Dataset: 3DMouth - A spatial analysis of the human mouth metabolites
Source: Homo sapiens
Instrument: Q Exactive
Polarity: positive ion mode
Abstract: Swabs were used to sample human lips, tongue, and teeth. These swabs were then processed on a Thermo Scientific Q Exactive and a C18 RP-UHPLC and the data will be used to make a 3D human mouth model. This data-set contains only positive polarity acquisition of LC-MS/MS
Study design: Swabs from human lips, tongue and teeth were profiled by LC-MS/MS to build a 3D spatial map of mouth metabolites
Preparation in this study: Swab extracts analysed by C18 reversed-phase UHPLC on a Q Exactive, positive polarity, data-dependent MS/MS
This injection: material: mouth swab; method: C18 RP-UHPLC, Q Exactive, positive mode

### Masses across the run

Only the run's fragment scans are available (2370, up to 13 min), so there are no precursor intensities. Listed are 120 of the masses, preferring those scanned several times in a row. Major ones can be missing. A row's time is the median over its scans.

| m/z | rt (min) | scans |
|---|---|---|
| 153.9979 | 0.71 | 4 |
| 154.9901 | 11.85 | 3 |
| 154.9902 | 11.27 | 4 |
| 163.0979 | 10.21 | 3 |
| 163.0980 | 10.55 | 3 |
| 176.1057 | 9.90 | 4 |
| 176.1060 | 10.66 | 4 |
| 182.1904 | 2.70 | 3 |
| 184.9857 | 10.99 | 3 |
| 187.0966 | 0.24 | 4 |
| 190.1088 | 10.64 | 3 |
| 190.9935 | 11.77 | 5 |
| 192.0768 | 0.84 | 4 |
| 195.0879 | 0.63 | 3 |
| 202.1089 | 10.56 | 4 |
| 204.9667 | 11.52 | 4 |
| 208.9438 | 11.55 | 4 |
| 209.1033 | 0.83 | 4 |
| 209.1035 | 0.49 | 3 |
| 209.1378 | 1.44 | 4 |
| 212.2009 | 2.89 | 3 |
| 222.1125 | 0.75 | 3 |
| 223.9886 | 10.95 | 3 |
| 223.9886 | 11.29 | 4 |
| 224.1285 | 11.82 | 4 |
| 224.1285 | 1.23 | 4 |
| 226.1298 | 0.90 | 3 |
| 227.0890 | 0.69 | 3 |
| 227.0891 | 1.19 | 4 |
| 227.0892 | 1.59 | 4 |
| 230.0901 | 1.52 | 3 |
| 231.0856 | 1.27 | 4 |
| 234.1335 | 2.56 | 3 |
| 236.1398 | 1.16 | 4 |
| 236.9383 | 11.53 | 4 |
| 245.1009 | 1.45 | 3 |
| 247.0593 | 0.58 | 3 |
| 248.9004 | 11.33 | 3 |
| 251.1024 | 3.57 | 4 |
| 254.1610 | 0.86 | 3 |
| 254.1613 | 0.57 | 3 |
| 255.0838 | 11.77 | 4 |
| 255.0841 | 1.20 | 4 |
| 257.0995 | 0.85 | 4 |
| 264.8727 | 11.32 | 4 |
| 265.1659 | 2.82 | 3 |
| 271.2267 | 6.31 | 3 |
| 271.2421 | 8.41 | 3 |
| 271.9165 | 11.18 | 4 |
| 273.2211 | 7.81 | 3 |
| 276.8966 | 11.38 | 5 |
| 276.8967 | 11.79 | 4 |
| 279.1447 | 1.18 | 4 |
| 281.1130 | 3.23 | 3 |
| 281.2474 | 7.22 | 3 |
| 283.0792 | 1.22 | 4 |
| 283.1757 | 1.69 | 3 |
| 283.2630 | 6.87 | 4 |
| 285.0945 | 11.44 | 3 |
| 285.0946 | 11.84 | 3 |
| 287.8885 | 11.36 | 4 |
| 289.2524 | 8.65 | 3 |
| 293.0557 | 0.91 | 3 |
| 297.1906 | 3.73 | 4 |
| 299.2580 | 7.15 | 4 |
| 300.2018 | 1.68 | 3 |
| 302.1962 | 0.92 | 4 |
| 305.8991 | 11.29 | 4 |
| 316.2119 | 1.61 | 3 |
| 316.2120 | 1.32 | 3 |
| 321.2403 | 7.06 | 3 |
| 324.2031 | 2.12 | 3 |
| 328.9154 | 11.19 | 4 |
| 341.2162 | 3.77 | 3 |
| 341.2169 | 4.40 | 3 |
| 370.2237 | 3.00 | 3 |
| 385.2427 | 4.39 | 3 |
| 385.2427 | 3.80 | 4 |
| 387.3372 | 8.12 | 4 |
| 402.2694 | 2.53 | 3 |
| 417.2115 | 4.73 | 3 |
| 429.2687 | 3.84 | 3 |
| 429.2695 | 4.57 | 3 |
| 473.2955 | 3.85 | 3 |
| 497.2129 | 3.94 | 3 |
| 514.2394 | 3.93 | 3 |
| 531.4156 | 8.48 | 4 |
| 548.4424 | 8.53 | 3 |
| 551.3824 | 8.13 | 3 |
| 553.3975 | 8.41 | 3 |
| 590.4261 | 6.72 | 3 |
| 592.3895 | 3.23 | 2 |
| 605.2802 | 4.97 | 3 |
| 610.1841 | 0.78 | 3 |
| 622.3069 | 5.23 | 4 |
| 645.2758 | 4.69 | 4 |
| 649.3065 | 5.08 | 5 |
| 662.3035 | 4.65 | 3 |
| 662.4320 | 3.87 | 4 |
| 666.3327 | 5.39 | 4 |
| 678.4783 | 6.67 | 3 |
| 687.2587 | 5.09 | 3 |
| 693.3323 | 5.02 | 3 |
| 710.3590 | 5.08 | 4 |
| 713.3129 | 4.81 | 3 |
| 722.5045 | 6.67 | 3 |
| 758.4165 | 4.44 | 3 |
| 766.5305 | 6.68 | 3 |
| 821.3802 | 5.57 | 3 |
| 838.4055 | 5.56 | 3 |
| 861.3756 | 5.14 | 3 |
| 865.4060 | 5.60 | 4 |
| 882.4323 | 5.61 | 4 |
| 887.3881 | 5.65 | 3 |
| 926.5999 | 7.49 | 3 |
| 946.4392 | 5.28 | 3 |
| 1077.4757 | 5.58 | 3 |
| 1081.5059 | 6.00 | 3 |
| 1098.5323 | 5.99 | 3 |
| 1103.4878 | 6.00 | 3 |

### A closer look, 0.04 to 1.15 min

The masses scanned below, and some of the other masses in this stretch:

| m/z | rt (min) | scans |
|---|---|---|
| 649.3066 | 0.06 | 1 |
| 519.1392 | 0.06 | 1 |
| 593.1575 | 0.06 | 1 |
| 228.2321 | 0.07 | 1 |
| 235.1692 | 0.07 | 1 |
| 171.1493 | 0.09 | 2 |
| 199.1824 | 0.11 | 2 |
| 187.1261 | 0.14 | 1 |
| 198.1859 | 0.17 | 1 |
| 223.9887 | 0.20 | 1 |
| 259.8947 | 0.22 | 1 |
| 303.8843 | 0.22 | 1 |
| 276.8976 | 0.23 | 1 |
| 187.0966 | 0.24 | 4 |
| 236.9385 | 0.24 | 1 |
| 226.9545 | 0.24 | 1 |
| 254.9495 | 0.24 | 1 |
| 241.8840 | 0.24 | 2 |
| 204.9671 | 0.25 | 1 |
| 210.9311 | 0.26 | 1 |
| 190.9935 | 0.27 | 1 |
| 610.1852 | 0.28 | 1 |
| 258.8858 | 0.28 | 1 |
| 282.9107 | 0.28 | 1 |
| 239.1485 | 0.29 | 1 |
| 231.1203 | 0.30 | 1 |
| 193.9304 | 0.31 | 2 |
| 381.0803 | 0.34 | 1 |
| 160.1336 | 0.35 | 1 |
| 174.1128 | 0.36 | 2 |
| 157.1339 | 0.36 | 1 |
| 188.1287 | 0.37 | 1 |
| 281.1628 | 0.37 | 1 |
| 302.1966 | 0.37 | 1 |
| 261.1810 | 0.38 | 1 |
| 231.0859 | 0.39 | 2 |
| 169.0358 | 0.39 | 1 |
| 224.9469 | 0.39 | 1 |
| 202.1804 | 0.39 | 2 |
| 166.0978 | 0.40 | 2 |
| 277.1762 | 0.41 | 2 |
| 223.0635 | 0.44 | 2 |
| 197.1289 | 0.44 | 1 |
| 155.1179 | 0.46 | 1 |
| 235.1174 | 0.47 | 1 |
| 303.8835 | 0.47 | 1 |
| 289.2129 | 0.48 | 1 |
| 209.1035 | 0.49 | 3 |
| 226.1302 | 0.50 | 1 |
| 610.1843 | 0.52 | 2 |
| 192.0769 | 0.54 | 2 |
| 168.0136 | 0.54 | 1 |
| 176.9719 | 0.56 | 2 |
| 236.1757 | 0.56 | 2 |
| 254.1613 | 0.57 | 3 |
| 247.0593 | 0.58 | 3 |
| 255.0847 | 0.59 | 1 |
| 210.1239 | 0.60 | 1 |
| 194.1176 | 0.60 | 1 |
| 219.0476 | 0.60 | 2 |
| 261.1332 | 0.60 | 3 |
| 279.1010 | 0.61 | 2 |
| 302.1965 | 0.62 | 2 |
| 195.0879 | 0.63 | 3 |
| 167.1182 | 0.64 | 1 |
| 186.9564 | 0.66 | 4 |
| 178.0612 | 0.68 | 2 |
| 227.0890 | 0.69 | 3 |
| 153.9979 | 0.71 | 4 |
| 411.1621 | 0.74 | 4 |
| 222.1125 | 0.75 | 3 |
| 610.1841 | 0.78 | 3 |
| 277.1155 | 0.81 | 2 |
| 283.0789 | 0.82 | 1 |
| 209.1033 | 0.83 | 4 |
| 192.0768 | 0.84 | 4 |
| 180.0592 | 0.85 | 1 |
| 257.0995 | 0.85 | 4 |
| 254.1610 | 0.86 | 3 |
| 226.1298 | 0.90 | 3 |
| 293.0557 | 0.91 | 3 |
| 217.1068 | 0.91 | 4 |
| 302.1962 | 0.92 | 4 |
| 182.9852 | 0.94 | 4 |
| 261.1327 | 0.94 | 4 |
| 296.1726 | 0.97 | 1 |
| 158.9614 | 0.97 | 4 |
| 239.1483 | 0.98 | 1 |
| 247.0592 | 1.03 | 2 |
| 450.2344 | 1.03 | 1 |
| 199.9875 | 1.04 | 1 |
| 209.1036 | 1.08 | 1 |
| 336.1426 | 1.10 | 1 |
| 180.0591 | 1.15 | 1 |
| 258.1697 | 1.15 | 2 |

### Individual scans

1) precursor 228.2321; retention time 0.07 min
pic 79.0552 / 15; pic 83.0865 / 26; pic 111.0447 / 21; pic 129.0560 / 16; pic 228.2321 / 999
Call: The ion is C14H30NO+.
Peaks:
- m/z 79.0552 C6H7+
- m/z 83.0865 C6H11+
- m/z 228.2321 C14H30NO+ (precursor)

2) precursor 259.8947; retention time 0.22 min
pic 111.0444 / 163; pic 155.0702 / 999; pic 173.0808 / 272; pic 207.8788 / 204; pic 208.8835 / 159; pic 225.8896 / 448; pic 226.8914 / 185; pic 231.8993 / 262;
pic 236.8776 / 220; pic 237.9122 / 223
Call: Reads as inorganic or metal-containing ion.

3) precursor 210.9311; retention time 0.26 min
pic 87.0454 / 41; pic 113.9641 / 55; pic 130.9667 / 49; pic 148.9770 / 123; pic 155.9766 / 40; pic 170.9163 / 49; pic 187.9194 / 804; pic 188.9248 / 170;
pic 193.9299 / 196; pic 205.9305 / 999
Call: Reads as inorganic or metal-containing ion.

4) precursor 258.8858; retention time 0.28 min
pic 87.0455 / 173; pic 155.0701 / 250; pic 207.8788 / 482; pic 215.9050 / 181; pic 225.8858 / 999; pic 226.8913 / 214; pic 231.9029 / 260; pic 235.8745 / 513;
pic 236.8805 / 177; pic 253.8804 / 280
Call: Reads as inorganic or metal-containing ion.

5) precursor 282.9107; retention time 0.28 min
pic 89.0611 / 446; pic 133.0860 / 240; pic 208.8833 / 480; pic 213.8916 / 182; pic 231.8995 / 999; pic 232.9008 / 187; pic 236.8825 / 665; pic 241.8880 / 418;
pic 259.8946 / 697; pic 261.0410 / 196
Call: Reads as inorganic or metal-containing ion.

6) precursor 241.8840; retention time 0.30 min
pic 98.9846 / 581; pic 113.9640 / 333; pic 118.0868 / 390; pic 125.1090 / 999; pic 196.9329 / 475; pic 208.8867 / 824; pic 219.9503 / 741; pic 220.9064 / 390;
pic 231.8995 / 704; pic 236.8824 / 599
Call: Reads as inorganic or metal-containing ion.

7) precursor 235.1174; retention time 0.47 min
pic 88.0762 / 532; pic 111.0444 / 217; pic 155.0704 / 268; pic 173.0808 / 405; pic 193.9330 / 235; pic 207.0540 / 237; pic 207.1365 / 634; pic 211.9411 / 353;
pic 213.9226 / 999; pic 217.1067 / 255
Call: Likely formula C10H18O6 ([M+H]+, ion C10H19O6+). Much of the strong signal is not assigned to this ion.

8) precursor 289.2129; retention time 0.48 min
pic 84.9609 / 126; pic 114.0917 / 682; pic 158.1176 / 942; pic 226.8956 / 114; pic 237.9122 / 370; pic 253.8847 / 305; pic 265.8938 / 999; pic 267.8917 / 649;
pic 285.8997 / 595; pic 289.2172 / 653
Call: Fragments with one fitting formula: 114.0917 C6H12NO+. Formula: undetermined. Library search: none.

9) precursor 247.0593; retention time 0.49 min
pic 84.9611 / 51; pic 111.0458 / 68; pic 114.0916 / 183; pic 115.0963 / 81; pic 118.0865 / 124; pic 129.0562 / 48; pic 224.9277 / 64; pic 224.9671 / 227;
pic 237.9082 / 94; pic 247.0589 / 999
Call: Best ion formula, uncertain: C9H12KN4O2+. This ion alone may not settle the call.

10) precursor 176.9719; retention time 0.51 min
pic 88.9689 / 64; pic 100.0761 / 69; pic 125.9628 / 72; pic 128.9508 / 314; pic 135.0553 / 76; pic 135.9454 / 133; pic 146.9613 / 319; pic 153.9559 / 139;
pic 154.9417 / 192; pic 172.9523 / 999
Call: Likely iron adduct ion: FeC3H7NO4+.

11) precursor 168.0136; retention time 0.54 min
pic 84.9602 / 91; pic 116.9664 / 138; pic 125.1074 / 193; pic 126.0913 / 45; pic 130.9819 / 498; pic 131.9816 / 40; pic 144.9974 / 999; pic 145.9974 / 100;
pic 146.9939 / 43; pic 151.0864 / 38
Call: Reads as inorganic or metal-containing ion. A better scan would help confirm this.

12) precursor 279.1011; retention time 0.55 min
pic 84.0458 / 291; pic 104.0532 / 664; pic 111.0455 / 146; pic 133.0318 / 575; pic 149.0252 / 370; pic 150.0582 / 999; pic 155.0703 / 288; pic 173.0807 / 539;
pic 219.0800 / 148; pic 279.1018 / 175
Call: Likely gamma-Glutamylmethionine, CSCCC(NC(=O)CCC(N)C(=O)O)C(=O)O or a close isomer (C10H18N2O5S, [M+H]+). Class: Carboxylic acids and derivatives. A better scan would help confirm this.
Ranked candidates for C10H18N2O5S [M+H]+:
- gamma-Glutamylmethionine, CSCCC(NC(=O)CCC(N)C(=O)O)C(=O)O 0.25
- not listed 0.75
Peaks:
- m/z 104.0532 C4H10NS+
- m/z 133.0318 C5H9O2S+
- m/z 150.0582 C5H12NO2S+
- m/z 173.0807 C8H13O4+
- m/z 219.0800 C8H15N2O3S+
- m/z 279.1018 C10H19N2O5S+ (precursor)

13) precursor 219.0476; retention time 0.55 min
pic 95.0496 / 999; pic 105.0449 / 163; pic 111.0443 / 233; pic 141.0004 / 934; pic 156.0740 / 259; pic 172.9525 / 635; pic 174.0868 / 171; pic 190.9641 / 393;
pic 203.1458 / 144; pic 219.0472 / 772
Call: Diphenylsulfone, O=S(=O)(c1ccccc1)c1ccccc1 or a close isomer (C12H10O2S, [M+H]+).

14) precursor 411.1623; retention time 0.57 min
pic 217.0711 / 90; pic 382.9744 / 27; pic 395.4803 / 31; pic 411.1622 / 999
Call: Best ion formula, uncertain: C18H28NaO9+.
Ranked candidates for C18H28O9 [M+Na]+:
- COC(=O)C1=COC(OC2OC(CO)C(OC)C(O)C2O)C2C(C)CCC12 0.07
- COCC1OC(OC2OC=C(C(=O)OC)C3CCC(C)C23)C(O)C(O)C1O 0.05
- COC(=O)C1=COC(OC2OC(CO)C(O)C(O)C2OC)C2C(C)CCC12 0.03
- not listed 0.85
Peaks:
- m/z 217.0711 C9H13O6+
- m/z 411.1622 C18H28NaO9+ (precursor)

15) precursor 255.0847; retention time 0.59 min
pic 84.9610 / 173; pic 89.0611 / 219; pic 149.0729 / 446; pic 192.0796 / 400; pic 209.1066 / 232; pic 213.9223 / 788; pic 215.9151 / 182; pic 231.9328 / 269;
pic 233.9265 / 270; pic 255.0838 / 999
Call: Best ion formula, uncertain: C10H16NaO6+. Much of the strong signal is not assigned to this ion.

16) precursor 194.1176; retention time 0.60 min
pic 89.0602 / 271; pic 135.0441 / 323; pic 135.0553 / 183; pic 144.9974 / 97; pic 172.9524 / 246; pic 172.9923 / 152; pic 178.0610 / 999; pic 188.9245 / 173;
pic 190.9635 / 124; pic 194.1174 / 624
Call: Best ion formula, uncertain: C11H16NO2+. Much of the strong signal is not assigned to this ion.

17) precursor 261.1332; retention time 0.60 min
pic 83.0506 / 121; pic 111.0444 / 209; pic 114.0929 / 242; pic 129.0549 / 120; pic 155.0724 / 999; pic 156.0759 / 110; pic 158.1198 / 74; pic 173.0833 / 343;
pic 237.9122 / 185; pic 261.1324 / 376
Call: Likely magnesium adduct ion: MgC12H19N3O2+.

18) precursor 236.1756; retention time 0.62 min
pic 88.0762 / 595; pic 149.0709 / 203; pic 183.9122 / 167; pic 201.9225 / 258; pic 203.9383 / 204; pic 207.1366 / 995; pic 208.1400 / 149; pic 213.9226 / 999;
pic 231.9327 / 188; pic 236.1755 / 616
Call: Fragments with one fitting formula: 88.0762 C4H10NO+. Formula: undetermined. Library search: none.

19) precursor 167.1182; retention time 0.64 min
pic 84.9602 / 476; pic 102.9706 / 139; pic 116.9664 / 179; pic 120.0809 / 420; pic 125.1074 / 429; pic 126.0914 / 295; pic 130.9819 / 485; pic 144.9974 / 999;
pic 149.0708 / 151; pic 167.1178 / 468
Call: Best ion formula, uncertain: C9H15N2O+. Much of the strong signal is not assigned to this ion.

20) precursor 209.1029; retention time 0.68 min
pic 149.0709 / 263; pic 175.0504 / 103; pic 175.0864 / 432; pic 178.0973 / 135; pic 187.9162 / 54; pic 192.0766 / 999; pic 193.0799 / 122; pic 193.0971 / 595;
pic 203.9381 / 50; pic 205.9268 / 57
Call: Likely formula C9H12N4O2 ([M+H]+, ion C9H13N4O2+).

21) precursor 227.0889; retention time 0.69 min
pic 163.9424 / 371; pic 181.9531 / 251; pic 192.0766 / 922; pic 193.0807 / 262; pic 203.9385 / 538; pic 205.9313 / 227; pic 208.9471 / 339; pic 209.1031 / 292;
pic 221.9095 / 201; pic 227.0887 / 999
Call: Reads as inorganic or metal-containing ion. A better scan would help confirm this.

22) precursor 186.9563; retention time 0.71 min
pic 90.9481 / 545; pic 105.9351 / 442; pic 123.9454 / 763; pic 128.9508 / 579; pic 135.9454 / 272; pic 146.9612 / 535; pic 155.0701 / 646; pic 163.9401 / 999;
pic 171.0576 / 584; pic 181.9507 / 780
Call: Reads as inorganic or metal-containing ion.

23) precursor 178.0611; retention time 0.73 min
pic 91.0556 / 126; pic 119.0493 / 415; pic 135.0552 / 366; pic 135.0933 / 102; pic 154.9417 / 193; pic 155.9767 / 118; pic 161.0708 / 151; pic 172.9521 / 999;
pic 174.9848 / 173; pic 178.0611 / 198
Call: The ion is C8H8N3O2+.

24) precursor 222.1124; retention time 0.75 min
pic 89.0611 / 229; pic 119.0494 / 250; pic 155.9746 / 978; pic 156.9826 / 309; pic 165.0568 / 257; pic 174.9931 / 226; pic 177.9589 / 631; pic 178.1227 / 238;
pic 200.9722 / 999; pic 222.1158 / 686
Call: Neutral losses: CO2 to 178.1227. Formula: undetermined. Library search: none.

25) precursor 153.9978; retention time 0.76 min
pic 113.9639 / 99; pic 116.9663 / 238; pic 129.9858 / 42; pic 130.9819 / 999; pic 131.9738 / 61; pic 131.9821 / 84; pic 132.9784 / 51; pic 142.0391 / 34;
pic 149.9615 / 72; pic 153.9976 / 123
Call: Reads as inorganic or metal-containing ion.

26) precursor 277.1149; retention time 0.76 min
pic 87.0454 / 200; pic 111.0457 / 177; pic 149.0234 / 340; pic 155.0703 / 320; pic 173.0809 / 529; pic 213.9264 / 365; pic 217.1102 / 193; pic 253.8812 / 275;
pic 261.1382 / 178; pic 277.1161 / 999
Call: Best ion formula, uncertain: C12H18N2NaO4+. This ion alone may not settle the call.

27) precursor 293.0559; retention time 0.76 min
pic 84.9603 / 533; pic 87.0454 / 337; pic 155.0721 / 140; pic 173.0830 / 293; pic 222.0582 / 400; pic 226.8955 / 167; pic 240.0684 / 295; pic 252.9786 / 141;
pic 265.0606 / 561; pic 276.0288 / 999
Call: Likely iron adduct ion: FeC10H18N2O3Na+. A better scan would help confirm this.

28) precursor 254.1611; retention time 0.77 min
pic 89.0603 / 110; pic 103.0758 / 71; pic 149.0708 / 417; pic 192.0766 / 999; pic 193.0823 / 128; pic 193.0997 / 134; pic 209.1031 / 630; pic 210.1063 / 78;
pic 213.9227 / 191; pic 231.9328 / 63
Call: Neutral losses: C2H7N to 209.1031. Fragments with one fitting formula: 103.0758 C5H11O2+, 89.0603 C4H9O2+. Formula: undetermined. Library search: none.

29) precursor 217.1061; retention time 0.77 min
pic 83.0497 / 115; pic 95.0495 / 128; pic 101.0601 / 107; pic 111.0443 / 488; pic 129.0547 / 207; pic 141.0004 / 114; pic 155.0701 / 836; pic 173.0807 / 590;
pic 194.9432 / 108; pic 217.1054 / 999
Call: Candidate ion formulas, none certain: C10H17O5+, score 0.76. Top candidate: [M+H]+ of C10H16O5. Assuming C10H17O5+: assigned product ions: 173.0807 C8H13O4+, 129.0547 C6H9O3+, 111.0443 C6H7O2+, 101.0601 C5H9O2+, 95.0495 C6H7O+, 83.0497 C5H7O+. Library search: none.

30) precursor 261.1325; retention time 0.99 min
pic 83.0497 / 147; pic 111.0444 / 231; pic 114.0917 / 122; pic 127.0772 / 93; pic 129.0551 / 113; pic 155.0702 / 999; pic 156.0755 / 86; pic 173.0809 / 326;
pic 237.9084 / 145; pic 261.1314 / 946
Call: Likely magnesium adduct ion: MgC12H19N3O2+.

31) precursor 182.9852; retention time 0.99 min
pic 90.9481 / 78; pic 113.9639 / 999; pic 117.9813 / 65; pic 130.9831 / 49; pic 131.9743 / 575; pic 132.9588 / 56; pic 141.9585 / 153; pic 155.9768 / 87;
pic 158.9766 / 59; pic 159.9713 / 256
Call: Reads as inorganic or metal-containing ion.

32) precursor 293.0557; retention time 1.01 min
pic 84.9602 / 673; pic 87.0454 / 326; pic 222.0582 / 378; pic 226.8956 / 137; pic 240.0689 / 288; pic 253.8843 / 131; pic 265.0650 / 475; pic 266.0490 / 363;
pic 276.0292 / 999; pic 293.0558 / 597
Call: Likely iron adduct ion: FeC10H18N2O3Na+.

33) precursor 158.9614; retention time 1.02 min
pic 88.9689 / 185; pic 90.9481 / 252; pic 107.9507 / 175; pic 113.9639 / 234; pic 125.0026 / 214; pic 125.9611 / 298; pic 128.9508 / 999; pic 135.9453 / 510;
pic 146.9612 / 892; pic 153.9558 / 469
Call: Reads as salt cluster ion.

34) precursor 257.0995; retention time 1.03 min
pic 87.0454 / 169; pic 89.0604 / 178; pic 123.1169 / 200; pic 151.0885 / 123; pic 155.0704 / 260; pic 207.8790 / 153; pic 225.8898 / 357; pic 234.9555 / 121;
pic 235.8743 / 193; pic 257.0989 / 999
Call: The ion is C10H18NaO6+. This ion alone may not settle the call.

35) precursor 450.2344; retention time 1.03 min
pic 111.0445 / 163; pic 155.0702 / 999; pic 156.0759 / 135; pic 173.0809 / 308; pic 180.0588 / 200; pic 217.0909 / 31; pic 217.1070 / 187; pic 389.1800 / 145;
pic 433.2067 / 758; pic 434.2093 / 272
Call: Likely 1,4,7,14,17,20-hexaoxacyclohexacosane-8,13,21,26-tetrone, O=C1CCCCC(=O)OCCOCCOC(=O)CCCCC(=O)OCCOCCO1 (C20H32O10, [M+NH4]+). Class: Carboxylic acids and derivatives.
Ranked candidates for C20H32O10 [M+NH4]+:
- 1,4,7,14,17,20-hexaoxacyclohexacosane-8,13,21,26-tetrone, O=C1CCCCC(=O)OCCOCCOC(=O)CCCCC(=O)OCCOCCO1 0.73
- not listed 0.27
Peaks:
- m/z 111.0445 C6H7O2+
- m/z 173.0809 C8H13O4+
- m/z 217.1070 C10H17O5+
- m/z 389.1800 C18H29O9+
- m/z 433.2067 C20H33O10+

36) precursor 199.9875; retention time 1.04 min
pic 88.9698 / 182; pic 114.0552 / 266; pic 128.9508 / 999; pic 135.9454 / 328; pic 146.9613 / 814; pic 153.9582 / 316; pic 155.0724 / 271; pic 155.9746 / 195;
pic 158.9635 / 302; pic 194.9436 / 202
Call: Reads as inorganic or metal-containing ion.

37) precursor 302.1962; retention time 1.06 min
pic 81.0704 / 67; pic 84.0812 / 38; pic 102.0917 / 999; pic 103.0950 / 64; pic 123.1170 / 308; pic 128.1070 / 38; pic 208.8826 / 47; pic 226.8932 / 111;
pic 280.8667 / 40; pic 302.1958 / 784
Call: Tentatively CC1(C)CC(OC(=O)CCC(=O)O)CC(C)(C)N1CCO (C15H27NO5, [M+H]+).
Ranked candidates for C15H27NO5 [M+H]+:
- CC1(C)CC(OC(=O)CCC(=O)O)CC(C)(C)N1CCO 0.65
- CC1(C)CC(O)CC(C)(C)N1CCOC(=O)CCC(=O)O 0.05
- CCON1C(C)(C)CC(OC(=O)CCC(=O)O)CC1(C)C 0.04
- CC(O)N1C(C)(C)CC(OC(=O)CCC(=O)O)CC1(C)C 0.03
- not listed 0.23
Peaks:
- m/z 81.0704 C6H9+
- m/z 102.0917 C5H12NO+
- m/z 123.1170 C9H15+
- m/z 302.1958 C15H28NO5+ (precursor)

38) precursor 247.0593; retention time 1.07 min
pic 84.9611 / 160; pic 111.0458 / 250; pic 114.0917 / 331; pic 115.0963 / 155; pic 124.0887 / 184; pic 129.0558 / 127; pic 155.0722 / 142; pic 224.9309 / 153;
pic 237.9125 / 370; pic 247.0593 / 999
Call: Fragments with one fitting formula: 129.0558 C6H9O3+, 114.0917 C6H12NO+. Formula: undetermined. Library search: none.

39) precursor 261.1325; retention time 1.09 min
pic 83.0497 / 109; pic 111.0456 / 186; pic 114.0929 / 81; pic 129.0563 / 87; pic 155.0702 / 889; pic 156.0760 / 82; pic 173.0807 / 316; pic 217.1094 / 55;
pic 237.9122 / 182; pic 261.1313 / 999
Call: Likely magnesium adduct ion: MgC12H19N3O2+.

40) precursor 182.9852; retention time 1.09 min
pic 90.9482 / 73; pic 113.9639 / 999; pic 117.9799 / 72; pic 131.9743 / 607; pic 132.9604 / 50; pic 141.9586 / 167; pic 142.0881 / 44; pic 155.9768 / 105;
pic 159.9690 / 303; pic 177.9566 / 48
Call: Reads as inorganic or metal-containing ion.

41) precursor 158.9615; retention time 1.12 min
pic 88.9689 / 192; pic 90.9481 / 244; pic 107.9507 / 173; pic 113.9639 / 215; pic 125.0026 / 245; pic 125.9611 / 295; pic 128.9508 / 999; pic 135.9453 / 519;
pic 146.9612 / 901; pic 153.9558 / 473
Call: Reads as salt cluster ion.

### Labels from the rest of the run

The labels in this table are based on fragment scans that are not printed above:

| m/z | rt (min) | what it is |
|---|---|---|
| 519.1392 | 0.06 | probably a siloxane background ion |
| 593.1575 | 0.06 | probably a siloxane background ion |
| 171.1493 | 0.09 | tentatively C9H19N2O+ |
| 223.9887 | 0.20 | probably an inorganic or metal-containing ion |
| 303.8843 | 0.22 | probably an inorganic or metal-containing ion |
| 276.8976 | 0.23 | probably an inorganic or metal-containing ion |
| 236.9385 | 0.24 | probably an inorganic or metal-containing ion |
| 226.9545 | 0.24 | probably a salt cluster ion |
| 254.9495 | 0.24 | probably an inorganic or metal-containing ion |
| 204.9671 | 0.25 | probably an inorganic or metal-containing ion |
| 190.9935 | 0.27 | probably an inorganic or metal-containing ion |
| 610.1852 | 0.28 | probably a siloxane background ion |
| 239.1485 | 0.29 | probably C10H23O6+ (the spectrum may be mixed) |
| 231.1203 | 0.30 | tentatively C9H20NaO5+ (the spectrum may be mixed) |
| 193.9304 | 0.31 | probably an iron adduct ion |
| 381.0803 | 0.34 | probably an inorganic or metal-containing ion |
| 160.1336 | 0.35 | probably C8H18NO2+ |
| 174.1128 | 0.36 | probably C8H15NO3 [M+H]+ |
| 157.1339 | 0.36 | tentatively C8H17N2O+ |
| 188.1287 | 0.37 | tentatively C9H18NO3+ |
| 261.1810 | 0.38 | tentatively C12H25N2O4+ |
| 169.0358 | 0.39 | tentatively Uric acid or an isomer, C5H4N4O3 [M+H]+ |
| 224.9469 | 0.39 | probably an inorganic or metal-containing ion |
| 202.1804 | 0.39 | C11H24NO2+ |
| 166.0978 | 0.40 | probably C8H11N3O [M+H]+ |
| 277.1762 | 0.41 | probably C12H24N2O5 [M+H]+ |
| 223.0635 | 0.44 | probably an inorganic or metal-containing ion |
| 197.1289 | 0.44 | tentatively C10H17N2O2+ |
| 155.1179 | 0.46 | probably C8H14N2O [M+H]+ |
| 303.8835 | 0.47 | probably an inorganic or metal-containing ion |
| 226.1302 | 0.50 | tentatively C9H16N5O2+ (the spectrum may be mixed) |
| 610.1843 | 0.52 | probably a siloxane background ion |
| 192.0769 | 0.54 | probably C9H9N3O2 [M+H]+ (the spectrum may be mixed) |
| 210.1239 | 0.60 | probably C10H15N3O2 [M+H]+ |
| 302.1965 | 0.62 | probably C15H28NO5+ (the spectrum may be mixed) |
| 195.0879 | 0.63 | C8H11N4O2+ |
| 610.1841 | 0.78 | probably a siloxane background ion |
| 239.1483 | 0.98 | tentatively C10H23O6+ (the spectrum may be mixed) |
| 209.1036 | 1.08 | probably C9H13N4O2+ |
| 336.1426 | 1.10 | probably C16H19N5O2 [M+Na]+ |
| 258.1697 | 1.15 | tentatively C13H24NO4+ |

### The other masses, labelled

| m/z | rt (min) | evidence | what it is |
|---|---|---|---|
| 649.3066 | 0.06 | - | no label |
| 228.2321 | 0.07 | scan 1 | C14H30NO+ |
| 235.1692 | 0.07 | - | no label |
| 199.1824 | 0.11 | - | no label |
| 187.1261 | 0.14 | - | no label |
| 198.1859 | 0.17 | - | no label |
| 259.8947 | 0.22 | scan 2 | probably an inorganic or metal-containing ion |
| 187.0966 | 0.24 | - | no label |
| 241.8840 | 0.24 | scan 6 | probably an inorganic or metal-containing ion |
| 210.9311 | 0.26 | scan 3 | probably an inorganic or metal-containing ion |
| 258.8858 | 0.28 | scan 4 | probably an inorganic or metal-containing ion |
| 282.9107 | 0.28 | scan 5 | probably an inorganic or metal-containing ion |
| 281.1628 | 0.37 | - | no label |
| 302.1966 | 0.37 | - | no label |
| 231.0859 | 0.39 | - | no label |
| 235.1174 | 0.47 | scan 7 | probably C10H18O6 [M+H]+ (the spectrum may be mixed) |
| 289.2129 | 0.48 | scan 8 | no label |
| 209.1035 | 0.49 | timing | probably [M+NH4]+ of the molecule that gives 192.0769 (C9H9N3O2) |
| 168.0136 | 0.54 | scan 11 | probably an inorganic or metal-containing ion |
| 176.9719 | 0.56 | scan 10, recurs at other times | probably an iron adduct ion (perhaps background, or a peak's tail) |
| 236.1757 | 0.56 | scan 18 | no label |
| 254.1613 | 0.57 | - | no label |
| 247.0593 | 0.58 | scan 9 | tentatively C9H12KN4O2+ |
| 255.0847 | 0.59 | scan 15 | tentatively C10H16NaO6+ (the spectrum may be mixed) |
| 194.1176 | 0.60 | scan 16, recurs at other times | tentatively C11H16NO2+ (the spectrum may be mixed) (perhaps background, or a peak's tail) |
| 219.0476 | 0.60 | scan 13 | likely Diphenylsulfone or an isomer, C12H10O2S [M+H]+, usually a lab contaminant |
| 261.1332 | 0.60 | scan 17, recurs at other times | probably a magnesium adduct ion (perhaps background, or a peak's tail) |
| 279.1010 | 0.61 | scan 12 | likely gamma-Glutamylmethionine or an isomer, C10H18N2O5S [M+H]+ |
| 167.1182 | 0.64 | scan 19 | tentatively C9H15N2O+ (the spectrum may be mixed) |
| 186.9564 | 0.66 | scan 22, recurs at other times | probably an inorganic or metal-containing ion (perhaps background, or a peak's tail) |
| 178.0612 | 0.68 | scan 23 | probably C8H8N3O2+ |
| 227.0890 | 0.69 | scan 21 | probably an inorganic or metal-containing ion |
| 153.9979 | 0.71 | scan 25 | probably an inorganic or metal-containing ion |
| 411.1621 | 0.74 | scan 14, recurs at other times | tentatively C18H28NaO9+ (perhaps background, or a peak's tail) |
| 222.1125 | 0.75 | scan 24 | no label |
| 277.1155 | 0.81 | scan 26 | tentatively C12H18N2NaO4+ |
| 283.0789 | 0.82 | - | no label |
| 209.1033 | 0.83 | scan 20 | probably C9H12N4O2 [M+H]+ |
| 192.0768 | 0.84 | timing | probably [M+H-NH3]+ of the molecule that gives 209.1033 (C9H12N4O2) |
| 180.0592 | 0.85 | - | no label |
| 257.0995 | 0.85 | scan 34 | probably C10H18NaO6+ |
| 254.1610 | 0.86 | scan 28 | no label |
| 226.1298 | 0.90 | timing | probably [M+NH4]+ of the molecule that gives 209.1033 (C9H12N4O2) |
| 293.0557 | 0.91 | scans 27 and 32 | probably an iron adduct ion |
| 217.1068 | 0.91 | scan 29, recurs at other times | no label (perhaps background, or a peak's tail) |
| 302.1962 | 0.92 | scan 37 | tentatively CC1(C)CC(OC(=O)CCC(=O)O)CC(C)(C)N1CCO, C15H27NO5 [M+H]+, usually a lab contaminant |
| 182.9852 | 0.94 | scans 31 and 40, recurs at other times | probably an inorganic or metal-containing ion (perhaps background, or a peak's tail) |
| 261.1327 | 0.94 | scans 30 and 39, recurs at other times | probably a magnesium adduct ion (perhaps background, or a peak's tail) |
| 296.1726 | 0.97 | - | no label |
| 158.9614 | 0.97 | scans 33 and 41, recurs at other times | probably a salt cluster ion (perhaps background, or a peak's tail) |
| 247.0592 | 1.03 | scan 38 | no label |
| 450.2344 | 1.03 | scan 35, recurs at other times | likely 1,4,7,14,17,20-hexaoxacyclohexacosane-8,13,21,26-tetrone, C20H32O10 [M+NH4]+, usually a lab contaminant (perhaps background, or a peak's tail) |
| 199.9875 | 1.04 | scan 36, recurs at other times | probably an inorganic or metal-containing ion (perhaps background, or a peak's tail) |
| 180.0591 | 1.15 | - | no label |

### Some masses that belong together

- At 0.54 min, 2 masses probably come from one molecule, C9H9N3O2: 192.0769 [M+H]+ and 209.1035 [M+NH4]+.
- At 0.83 min, 3 masses probably come from one molecule, C9H12N4O2: 209.1033 [M+H]+, 226.1298 [M+NH4]+ and 192.0768 [M+H-NH3]+.